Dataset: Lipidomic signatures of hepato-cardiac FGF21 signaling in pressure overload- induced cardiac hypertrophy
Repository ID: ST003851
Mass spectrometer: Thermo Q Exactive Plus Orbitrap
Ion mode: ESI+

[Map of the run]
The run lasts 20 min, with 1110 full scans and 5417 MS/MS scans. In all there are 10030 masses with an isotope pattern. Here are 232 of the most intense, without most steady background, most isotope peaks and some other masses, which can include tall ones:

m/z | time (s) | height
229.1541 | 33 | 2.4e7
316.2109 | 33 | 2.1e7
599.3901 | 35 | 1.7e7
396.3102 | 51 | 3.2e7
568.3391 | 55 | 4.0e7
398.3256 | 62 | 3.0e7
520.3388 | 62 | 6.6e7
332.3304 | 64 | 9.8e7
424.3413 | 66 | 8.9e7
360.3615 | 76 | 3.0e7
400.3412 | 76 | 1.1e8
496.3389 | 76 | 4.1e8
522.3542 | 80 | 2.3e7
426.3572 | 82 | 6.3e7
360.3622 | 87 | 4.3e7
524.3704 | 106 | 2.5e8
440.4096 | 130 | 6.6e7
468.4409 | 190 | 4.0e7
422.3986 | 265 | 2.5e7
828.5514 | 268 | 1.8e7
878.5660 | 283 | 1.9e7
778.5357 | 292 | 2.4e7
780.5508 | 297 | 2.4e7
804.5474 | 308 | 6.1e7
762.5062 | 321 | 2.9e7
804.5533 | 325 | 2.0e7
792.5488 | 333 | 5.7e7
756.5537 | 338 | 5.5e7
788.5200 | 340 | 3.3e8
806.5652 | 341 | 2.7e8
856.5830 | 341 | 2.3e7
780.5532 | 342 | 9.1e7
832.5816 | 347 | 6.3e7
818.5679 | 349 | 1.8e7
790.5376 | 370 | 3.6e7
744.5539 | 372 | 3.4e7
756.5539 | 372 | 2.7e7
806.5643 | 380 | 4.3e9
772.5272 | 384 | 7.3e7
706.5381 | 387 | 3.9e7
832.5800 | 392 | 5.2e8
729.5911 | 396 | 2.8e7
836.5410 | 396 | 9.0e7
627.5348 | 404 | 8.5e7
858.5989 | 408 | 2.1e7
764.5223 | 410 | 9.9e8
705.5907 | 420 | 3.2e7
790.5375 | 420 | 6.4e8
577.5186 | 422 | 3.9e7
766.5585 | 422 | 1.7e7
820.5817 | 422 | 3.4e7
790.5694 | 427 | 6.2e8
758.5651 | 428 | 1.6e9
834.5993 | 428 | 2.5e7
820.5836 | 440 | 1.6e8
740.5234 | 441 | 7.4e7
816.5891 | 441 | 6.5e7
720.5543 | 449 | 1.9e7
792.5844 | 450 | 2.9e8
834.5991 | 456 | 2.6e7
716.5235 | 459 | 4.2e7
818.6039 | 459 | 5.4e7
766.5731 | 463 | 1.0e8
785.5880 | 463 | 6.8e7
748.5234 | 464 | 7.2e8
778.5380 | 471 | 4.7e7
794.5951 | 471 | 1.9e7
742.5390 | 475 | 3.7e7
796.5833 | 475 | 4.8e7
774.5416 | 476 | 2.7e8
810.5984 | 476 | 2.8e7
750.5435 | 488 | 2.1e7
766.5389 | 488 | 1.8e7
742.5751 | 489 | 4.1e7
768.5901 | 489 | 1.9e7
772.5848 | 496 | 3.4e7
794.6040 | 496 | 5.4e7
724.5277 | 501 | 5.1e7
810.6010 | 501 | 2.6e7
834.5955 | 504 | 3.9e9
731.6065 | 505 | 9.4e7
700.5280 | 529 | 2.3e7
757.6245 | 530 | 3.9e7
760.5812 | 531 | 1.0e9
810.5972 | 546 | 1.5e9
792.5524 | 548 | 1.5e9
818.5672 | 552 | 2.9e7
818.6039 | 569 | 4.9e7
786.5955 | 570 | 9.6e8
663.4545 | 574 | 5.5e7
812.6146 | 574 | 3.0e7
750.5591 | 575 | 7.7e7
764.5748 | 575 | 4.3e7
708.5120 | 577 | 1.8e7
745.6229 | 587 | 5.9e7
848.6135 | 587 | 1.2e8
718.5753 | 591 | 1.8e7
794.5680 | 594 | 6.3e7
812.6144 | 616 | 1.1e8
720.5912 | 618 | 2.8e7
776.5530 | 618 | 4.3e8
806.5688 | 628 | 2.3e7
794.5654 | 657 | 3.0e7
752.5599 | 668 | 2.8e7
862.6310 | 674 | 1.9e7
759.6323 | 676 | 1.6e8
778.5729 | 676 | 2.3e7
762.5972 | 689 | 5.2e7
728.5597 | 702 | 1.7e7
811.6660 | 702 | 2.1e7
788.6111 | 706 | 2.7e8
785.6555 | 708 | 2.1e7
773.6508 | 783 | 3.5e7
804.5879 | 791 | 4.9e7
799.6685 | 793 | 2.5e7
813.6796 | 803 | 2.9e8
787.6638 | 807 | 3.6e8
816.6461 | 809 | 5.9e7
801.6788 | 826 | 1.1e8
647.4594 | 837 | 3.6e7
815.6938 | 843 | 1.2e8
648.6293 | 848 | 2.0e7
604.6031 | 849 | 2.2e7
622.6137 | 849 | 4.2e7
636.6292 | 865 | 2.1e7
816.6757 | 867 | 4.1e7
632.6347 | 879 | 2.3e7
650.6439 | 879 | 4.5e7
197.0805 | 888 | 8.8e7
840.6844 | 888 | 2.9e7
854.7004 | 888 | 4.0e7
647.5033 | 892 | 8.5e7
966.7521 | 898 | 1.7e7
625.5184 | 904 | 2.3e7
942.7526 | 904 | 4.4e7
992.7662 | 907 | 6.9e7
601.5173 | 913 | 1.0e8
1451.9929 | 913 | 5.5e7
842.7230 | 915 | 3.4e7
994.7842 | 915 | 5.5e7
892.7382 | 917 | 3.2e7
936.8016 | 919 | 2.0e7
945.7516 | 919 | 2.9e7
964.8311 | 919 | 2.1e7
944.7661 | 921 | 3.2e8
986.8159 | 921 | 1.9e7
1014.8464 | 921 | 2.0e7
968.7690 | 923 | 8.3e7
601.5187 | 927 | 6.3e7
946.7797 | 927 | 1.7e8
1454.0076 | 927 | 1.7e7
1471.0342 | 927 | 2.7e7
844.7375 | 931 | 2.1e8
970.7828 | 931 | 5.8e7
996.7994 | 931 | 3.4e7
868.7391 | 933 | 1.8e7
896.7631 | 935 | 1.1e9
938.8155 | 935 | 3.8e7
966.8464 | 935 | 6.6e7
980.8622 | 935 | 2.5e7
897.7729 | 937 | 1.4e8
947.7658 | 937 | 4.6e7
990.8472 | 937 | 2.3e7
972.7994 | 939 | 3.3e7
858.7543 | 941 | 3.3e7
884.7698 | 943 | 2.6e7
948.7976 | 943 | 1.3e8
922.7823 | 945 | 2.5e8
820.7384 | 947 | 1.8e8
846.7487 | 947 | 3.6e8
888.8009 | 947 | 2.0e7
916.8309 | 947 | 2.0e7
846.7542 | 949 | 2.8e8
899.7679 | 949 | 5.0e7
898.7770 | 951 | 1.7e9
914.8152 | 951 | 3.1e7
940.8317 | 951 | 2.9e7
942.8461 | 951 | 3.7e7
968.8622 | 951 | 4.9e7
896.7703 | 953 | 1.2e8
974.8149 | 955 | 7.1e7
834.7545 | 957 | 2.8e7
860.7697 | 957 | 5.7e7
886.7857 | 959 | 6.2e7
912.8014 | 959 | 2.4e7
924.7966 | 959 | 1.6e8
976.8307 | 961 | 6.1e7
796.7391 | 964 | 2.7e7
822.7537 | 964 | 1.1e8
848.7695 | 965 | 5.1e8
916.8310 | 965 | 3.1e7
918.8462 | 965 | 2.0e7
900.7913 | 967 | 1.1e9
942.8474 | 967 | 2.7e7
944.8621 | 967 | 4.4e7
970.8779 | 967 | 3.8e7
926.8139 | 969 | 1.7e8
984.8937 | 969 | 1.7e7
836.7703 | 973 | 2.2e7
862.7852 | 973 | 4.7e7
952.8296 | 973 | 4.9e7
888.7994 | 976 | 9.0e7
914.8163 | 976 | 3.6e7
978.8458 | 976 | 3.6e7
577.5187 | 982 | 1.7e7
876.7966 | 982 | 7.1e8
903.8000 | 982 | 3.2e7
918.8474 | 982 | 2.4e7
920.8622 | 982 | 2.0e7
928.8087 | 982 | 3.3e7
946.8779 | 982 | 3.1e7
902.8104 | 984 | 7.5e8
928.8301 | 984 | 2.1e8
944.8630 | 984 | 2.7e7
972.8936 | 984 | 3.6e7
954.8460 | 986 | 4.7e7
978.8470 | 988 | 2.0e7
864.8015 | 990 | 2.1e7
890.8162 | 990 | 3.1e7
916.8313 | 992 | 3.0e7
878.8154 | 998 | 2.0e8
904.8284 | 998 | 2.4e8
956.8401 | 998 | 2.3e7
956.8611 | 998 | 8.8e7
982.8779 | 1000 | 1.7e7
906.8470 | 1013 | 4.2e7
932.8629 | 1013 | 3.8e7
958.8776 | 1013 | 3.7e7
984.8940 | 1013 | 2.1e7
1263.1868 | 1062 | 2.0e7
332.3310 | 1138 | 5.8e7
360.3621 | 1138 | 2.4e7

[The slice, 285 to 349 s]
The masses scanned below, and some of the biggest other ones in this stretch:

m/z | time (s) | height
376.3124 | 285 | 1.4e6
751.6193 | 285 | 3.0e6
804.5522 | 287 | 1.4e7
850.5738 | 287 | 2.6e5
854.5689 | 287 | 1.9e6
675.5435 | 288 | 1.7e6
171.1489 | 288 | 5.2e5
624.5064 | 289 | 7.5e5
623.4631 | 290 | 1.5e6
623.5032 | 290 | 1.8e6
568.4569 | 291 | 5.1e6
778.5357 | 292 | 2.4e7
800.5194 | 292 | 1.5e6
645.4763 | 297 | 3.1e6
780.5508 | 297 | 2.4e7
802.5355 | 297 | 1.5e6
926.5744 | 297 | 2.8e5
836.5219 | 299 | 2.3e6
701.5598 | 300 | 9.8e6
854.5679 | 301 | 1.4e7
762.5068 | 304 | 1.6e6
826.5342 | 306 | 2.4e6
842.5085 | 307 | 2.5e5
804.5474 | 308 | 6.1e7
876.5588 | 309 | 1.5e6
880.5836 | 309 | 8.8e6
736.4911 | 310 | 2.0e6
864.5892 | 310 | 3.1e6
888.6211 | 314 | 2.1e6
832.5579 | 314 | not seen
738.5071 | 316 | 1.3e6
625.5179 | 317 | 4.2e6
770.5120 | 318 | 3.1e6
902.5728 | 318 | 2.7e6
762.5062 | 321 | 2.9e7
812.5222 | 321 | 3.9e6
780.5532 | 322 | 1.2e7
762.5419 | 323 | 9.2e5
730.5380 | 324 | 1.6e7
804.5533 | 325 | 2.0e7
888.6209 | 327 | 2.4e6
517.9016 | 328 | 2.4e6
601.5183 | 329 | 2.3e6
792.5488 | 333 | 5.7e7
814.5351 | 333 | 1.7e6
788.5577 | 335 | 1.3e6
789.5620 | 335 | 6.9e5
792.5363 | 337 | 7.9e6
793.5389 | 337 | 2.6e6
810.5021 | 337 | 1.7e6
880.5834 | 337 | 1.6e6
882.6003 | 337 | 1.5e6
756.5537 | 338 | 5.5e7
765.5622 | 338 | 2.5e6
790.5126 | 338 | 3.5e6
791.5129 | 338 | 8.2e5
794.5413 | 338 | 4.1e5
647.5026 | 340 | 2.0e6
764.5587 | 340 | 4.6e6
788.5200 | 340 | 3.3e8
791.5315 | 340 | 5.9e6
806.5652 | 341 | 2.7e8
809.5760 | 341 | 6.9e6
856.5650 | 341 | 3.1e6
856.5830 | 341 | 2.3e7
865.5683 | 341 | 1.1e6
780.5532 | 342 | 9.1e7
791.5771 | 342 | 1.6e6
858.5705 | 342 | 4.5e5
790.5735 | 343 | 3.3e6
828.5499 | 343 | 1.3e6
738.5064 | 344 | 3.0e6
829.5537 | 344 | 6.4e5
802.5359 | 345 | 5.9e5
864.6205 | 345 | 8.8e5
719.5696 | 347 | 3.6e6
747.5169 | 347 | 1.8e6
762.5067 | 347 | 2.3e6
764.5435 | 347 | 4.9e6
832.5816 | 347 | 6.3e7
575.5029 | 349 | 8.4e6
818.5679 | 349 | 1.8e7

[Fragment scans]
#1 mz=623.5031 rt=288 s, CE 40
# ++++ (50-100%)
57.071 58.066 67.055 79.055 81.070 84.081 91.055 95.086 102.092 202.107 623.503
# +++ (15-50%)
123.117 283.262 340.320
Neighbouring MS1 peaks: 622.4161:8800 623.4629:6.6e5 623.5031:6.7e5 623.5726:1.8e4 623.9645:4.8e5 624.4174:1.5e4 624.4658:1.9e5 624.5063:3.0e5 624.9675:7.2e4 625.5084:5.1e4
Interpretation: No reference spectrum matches. No confident formula. By mass alone: 91.055 C7H7+, 84.081 C5H10N+, 81.070 C6H9+, 67.055 C5H7+, 58.066 C3H8N+. Possible markers: 91.055 (benzyl or tropylium), 84.081 (lysine or pipecolate immonium). The spectrum may be mixed.

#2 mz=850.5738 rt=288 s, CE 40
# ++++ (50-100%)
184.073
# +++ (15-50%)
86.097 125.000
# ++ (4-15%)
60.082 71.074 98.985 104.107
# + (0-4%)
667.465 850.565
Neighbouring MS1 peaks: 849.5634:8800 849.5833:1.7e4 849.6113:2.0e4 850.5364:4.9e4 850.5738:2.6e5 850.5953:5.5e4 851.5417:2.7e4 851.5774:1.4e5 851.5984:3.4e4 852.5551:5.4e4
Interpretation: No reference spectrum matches. No confident formula. By mass alone: 86.097 C5H12N+, 60.082 C3H10N+.

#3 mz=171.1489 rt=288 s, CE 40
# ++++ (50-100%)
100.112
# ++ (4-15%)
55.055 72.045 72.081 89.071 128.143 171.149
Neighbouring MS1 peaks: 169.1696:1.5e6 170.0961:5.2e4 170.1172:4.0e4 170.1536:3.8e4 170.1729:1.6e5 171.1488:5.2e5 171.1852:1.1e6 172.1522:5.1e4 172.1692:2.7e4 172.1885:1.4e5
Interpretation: Ion C9H19N2O+, likely [M+H]+ of C9H18N2O; structure open. Estimated probability 0.87. The spectrum may be mixed.
Ranked candidates for C9H18N2O [M+H]+:
  2-amino-N-cyclohexylpropanamide, CC(N)C(=O)NC1CCCCC1 0.21
  other 0.79

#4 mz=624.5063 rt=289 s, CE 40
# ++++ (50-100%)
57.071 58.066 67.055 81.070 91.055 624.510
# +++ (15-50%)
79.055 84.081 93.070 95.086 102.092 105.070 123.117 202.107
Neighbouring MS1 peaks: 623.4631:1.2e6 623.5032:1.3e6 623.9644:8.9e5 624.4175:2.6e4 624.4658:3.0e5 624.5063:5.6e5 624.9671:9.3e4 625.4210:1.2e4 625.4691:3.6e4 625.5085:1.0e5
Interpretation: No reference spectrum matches. No confident formula. By mass alone: 91.055 C7H7+, 81.070 C6H9+, 67.055 C5H7+, 58.066 C3H8N+, 57.071 C4H9+. Possible markers: 91.055 (benzyl or tropylium).

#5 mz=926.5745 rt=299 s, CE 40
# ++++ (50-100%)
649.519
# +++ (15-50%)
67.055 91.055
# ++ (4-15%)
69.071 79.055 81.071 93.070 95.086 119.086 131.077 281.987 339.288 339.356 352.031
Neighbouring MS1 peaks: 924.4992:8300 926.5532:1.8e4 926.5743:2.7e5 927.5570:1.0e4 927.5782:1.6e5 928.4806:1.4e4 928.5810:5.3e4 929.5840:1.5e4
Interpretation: [M+NH4]+ of PI 40:7, C49H81O13P (rule-based lipid annotation). Only the total of carbons and double bonds is known.

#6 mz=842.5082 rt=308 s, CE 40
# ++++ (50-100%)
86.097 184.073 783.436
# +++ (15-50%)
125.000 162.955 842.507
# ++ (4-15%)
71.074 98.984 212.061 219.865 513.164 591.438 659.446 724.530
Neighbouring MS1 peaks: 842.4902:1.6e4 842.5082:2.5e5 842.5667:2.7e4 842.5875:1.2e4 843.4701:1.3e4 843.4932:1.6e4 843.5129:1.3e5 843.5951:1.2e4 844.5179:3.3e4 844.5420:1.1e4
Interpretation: Lipid PC 38:7 (C46H78NO8P, [M+K]+); chains and positions are not fixed. Another ion of the same compound would help confirm this. Estimated probability 0.92.

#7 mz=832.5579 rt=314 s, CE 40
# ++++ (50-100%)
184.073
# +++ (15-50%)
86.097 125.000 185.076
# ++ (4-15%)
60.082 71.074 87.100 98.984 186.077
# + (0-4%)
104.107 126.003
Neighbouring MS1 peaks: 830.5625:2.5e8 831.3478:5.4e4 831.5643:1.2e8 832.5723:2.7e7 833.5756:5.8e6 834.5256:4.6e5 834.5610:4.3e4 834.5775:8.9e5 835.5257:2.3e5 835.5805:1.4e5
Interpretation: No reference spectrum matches. No confident formula. By mass alone: 86.097 C5H12N+, 60.082 C3H10N+.

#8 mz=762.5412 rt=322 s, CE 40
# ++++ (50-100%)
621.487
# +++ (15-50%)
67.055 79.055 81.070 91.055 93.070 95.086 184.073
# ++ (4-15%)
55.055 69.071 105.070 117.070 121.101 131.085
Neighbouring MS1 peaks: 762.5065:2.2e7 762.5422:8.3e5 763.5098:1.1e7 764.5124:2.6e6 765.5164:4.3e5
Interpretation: The ion is C44H77NO7P+. Another ion of the same compound would help confirm this. Estimated probability 0.91.

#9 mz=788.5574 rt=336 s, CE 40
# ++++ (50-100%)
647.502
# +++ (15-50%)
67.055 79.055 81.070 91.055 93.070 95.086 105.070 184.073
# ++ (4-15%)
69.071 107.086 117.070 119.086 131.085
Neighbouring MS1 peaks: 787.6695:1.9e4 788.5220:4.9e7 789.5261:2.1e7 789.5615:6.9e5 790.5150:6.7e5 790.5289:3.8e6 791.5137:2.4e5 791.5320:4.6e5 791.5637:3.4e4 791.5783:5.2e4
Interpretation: Fragment formulas: 91.055 C7H7+, 81.070 C6H9+, 67.055 C5H7+. Best ion formula, uncertain: C46H79NO7P+. Estimated probability 0.60. The spectrum may be mixed.

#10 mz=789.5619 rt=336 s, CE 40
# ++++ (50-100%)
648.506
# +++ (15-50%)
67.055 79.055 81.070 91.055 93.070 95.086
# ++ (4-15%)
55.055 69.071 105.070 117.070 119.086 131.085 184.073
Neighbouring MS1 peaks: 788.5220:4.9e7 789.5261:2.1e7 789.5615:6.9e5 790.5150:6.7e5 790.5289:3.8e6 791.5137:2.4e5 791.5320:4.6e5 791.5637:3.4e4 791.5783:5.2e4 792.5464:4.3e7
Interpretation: Best ion formula, uncertain: C43H82O10P+. Another ion of the same compound would help confirm this. Estimated probability 0.71. The spectrum may be mixed.

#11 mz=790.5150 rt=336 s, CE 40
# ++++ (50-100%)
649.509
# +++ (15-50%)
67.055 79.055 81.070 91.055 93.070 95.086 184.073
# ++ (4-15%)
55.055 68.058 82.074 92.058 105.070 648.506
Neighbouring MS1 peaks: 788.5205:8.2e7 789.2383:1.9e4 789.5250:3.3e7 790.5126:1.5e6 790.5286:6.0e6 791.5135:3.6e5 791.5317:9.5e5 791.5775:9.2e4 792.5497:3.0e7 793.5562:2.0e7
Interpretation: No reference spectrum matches. No confident formula. By mass alone: 95.086 C7H11+, 91.055 C7H7+, 81.070 C6H9+, 79.055 C6H7+, 67.055 C5H7+. Possible markers: 91.055 (benzyl or tropylium). The spectrum may be mixed.

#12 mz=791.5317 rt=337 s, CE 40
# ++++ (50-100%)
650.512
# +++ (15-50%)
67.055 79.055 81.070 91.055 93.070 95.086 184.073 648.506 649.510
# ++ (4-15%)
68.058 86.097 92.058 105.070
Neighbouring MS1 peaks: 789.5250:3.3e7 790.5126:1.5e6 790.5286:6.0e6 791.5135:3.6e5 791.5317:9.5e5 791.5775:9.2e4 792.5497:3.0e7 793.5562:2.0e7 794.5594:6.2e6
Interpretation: Best ion formula, uncertain: C44H76N2O8P+. Another ion of the same compound would help confirm this. Estimated probability 0.55.

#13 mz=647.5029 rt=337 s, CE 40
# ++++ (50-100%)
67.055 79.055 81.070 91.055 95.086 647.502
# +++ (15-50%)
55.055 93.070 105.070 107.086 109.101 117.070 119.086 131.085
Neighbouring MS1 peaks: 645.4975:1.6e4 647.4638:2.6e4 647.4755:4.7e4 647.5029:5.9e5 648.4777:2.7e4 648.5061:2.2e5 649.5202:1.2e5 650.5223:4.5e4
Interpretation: Ion C43H67O4+, likely [M+H-H2O]+ of C43H68O5; structure open. Estimated probability 0.88.

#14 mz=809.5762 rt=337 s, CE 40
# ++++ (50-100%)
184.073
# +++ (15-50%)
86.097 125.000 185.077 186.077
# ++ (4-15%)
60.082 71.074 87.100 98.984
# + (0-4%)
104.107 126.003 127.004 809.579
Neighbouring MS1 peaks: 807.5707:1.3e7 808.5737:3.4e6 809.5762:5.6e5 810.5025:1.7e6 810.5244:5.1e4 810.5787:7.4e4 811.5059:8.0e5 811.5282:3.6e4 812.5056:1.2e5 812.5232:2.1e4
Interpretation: Best ion formula, uncertain: C45H82N2O8P+.

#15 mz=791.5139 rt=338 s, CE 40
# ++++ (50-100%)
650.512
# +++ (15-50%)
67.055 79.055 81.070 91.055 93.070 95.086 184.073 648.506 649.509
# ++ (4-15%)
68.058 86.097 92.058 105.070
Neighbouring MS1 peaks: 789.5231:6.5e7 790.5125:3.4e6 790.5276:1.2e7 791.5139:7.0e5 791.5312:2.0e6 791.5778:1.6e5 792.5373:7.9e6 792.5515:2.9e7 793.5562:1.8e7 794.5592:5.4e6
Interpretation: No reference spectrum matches. No confident formula. By mass alone: 95.086 C7H11+, 91.055 C7H7+, 81.070 C6H9+, 79.055 C6H7+, 67.055 C5H7+. Possible markers: 91.055 (benzyl or tropylium). The spectrum may be mixed.

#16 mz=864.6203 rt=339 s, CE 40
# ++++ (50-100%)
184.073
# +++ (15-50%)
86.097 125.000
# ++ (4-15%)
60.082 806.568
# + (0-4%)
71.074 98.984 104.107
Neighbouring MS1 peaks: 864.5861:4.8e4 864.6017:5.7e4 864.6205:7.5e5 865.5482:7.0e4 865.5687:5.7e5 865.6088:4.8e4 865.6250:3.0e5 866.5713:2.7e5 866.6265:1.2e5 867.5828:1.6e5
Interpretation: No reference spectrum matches. No confident formula. By mass alone: 86.097 C5H12N+, 60.082 C3H10N+.

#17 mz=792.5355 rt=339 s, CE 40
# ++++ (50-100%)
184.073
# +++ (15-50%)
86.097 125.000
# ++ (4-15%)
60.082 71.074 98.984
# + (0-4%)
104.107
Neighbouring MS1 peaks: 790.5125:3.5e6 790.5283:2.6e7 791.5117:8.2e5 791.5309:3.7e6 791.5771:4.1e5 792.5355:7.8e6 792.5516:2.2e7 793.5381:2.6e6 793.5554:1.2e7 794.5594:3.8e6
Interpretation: Tentatively the lipid PE 40:7 (C45H76NO8P, [M+H]+). The selected precursor is its M+2 isotope peak. Estimated probability 0.59. The spectrum may be mixed.

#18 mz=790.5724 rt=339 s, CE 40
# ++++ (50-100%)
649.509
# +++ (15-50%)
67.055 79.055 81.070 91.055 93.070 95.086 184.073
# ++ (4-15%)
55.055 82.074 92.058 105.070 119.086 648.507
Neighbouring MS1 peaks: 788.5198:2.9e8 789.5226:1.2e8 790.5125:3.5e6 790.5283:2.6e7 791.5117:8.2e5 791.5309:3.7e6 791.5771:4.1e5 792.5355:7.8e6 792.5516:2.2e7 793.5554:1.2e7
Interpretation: Probably PC O-38:7, C46H80NO7P, as [M+H]+. A better scan would help confirm this. Estimated probability 0.88. The spectrum may be mixed.

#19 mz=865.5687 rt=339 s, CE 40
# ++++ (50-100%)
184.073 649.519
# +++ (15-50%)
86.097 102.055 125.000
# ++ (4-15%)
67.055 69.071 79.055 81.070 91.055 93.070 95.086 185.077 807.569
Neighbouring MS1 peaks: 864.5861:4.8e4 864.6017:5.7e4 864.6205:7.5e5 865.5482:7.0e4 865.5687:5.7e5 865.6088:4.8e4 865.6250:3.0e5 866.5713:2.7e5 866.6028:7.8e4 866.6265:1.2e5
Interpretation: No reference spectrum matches. No confident formula. By mass alone: 102.055 C4H8NO2+, 91.055 C7H7+, 86.097 C5H12N+, 79.055 C6H7+, 67.055 C5H7+.

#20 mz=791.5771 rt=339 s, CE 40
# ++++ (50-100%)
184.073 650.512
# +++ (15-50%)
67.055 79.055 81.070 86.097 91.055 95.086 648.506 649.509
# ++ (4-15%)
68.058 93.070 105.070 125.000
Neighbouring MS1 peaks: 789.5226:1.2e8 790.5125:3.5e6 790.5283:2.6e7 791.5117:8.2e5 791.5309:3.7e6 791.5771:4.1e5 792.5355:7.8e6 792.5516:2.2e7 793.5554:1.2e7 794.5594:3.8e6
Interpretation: Probably PC O-38:7, C46H80NO7P, as [M+H]+. The selected precursor is its M+1 isotope peak. Estimated probability 0.76. The spectrum may be mixed.

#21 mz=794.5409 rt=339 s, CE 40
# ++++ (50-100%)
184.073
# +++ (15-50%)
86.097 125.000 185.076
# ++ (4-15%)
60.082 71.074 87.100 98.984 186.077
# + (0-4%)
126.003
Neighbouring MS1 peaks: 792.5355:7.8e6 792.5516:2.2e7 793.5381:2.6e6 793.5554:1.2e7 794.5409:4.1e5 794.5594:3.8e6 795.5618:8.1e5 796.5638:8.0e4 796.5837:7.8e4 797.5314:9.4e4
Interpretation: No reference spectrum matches. No confident formula. By mass alone: 86.097 C5H12N+, 60.082 C3H10N+. The spectrum may be mixed.

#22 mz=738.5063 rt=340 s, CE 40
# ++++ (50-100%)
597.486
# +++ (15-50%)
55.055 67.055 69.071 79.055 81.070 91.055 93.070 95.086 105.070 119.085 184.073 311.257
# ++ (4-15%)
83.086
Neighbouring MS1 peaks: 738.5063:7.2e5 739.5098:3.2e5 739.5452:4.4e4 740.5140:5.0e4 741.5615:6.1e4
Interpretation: Fragment formulas: 311.257 C19H35O3+, 95.086 C7H11+, 91.055 C7H7+, 81.070 C6H9+, 79.055 C6H7+, 67.055 C5H7+. The ion is C41H73NO8P+. Estimated probability 1.00. Class: Glycerophospholipids.

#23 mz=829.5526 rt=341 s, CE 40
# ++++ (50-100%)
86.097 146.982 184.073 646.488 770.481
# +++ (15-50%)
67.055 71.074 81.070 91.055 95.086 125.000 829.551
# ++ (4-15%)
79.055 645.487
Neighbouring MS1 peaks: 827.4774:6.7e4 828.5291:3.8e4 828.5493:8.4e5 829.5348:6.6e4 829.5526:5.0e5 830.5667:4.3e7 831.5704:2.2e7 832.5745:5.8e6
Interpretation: Probably PC 38:6, C46H80NO8P, as [M+Na]+. The selected precursor is its M+1 isotope peak. Estimated probability 0.79.

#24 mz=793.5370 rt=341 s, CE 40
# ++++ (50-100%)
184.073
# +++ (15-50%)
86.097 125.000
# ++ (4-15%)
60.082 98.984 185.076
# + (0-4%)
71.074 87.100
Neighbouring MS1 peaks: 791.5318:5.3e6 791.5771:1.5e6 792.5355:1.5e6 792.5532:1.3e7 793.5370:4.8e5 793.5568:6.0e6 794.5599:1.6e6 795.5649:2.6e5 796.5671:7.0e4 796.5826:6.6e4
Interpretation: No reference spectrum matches. No confident formula. By mass alone: 86.097 C5H12N+, 60.082 C3H10N+. The spectrum may be mixed.

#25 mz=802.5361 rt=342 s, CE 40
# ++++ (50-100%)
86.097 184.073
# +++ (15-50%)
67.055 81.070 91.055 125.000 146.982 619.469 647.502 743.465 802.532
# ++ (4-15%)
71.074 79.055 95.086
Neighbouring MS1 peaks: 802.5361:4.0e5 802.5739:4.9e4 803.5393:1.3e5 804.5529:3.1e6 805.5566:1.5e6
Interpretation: The ion is C44H78NNaO8P+. Estimated probability 0.97. Class: Glycerophospholipids.

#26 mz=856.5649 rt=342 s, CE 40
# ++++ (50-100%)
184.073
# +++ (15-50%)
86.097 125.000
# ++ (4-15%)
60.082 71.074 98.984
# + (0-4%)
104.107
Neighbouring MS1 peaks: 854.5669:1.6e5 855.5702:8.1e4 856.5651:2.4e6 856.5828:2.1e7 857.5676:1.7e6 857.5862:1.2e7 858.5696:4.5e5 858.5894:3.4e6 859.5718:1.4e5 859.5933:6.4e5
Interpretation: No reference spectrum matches. No confident formula. By mass alone: 86.097 C5H12N+, 60.082 C3H10N+. The spectrum may be mixed.

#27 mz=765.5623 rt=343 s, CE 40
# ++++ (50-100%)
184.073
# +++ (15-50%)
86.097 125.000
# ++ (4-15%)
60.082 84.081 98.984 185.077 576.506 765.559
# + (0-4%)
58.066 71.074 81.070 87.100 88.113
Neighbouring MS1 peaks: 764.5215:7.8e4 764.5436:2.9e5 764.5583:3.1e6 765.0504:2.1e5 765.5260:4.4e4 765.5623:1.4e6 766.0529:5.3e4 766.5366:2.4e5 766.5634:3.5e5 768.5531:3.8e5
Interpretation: Probably PC O-36:6, C44H78NO7P, as [M+H]+. The selected precursor is its M+1 isotope peak. Estimated probability 0.81.

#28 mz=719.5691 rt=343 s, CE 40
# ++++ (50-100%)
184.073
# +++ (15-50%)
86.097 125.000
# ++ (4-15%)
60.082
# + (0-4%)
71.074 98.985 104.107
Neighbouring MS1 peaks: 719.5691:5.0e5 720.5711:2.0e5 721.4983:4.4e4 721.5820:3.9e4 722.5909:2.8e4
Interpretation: Ion C39H80N2O7P+, likely [M+H]+ of C39H79N2O7P; structure open. Estimated probability 0.87.

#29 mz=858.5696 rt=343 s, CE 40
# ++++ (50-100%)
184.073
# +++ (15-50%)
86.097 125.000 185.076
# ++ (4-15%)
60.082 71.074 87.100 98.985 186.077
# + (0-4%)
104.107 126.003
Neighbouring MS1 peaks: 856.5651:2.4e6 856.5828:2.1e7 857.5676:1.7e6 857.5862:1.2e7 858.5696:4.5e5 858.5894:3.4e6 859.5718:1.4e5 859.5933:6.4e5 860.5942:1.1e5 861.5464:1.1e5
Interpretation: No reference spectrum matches. No confident formula. By mass alone: 86.097 C5H12N+, 60.082 C3H10N+. The spectrum may be mixed.

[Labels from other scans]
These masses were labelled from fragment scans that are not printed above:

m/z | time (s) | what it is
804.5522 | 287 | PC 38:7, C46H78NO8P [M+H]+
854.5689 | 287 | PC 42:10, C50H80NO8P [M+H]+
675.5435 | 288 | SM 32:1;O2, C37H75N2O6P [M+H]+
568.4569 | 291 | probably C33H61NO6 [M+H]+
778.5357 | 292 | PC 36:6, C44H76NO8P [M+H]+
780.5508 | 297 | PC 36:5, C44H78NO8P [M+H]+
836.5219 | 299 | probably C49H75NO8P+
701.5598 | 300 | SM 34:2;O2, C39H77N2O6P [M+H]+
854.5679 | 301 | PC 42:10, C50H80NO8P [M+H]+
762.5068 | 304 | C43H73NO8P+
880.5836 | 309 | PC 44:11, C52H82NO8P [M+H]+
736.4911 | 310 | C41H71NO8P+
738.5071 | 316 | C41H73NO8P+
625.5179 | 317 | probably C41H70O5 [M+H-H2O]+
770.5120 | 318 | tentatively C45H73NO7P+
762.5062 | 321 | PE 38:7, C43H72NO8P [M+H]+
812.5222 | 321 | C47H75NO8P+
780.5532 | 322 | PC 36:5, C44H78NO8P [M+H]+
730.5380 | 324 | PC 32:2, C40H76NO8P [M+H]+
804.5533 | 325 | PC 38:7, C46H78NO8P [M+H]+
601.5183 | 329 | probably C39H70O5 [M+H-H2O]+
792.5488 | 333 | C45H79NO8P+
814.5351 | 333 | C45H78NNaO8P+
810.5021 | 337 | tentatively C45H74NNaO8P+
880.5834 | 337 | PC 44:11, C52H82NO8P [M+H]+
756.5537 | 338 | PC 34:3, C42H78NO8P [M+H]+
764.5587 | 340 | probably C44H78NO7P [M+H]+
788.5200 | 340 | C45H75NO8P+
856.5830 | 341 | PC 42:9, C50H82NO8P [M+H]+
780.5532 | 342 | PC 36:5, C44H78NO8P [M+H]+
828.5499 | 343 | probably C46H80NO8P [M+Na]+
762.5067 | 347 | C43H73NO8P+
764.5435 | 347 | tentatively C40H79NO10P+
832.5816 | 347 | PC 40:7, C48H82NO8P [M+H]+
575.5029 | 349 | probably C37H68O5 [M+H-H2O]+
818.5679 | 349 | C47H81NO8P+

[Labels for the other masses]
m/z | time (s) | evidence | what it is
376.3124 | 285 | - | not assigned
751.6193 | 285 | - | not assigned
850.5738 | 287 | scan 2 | not assigned
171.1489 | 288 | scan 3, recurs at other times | probably C9H18N2O [M+H]+ (the spectrum may be mixed) (perhaps background, or a peak's tail)
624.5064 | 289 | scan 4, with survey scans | probably an isotope peak of 623.5032
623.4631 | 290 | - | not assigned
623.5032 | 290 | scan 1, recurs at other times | not assigned (perhaps background, or a peak's tail)
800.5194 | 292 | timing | probably [M+Na]+ of the molecule that gives 778.5357 (PC 36:6)
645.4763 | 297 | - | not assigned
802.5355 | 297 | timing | probably [M+Na]+ of the molecule that gives 780.5508 (PC 36:5)
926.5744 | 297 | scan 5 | PI 40:7, C49H81O13P [M+NH4]+
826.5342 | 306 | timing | probably [M+Na]+ of the molecule that gives 842.5085 (likely PC 38:7)
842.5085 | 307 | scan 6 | likely PC 38:7, C46H78NO8P [M+K]+
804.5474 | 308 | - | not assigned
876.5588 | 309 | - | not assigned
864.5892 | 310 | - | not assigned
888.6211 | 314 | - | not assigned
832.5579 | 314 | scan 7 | not assigned
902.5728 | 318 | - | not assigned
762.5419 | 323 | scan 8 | probably C44H77NO7P+
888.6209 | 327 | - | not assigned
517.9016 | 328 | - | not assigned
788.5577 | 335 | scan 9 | tentatively C46H79NO7P+ (the spectrum may be mixed)
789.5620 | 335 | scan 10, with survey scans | probably an isotope peak of 788.5577, and not the ion that its scan alone suggests
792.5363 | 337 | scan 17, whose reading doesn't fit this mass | not assigned
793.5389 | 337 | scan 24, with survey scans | probably an isotope peak of 792.5363
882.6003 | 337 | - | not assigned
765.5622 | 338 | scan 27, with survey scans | probably an isotope peak of 764.5587
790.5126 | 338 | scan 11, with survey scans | probably an isotope peak of 788.5200
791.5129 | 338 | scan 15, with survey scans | probably an isotope peak of 788.5200
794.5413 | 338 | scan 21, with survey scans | probably an isotope peak of 792.5363
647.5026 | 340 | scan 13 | probably C43H68O5 [M+H-H2O]+
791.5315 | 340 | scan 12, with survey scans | probably an isotope peak of 788.5200, and not the ion that its scan alone suggests
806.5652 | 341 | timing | probably [M+H]+ of the molecule that gives 828.5499 (C46H80NO8P)
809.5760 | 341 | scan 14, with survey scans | probably an isotope peak of 806.5652, and not the ion that its scan alone suggests
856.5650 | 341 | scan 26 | not assigned
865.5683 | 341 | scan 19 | not assigned
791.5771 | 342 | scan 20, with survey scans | probably an isotope peak of 790.5735
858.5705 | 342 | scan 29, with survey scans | probably an isotope peak of 856.5650
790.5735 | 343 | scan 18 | likely PC O-38:7, C46H80NO7P [M+H]+ (the spectrum may be mixed)
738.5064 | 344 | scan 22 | C41H73NO8P+
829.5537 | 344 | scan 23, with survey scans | probably an isotope peak of 828.5499
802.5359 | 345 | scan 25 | C44H78NNaO8P+
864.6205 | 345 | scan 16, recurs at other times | not assigned (perhaps background, or a peak's tail)
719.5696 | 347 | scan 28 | probably C39H79N2O7P [M+H]+
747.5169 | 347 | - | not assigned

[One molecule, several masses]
- At 292 s, 2 masses probably come from one molecule, PC 36:6 (C44H76NO8P): 778.5357 [M+H]+ and 800.5194 [M+Na]+.
- At 297 s, 2 masses probably come from one molecule, PC 36:5 (C44H78NO8P): 780.5508 [M+H]+ and 802.5355 [M+Na]+.
- At 307 s, 2 masses probably come from one molecule, likely PC 38:7 (C46H78NO8P): 842.5085 [M+K]+ and 826.5342 [M+Na]+.
- At 343 s, 2 masses probably come from one molecule, C46H80NO8P: 828.5499 [M+Na]+ and 806.5652 [M+H]+.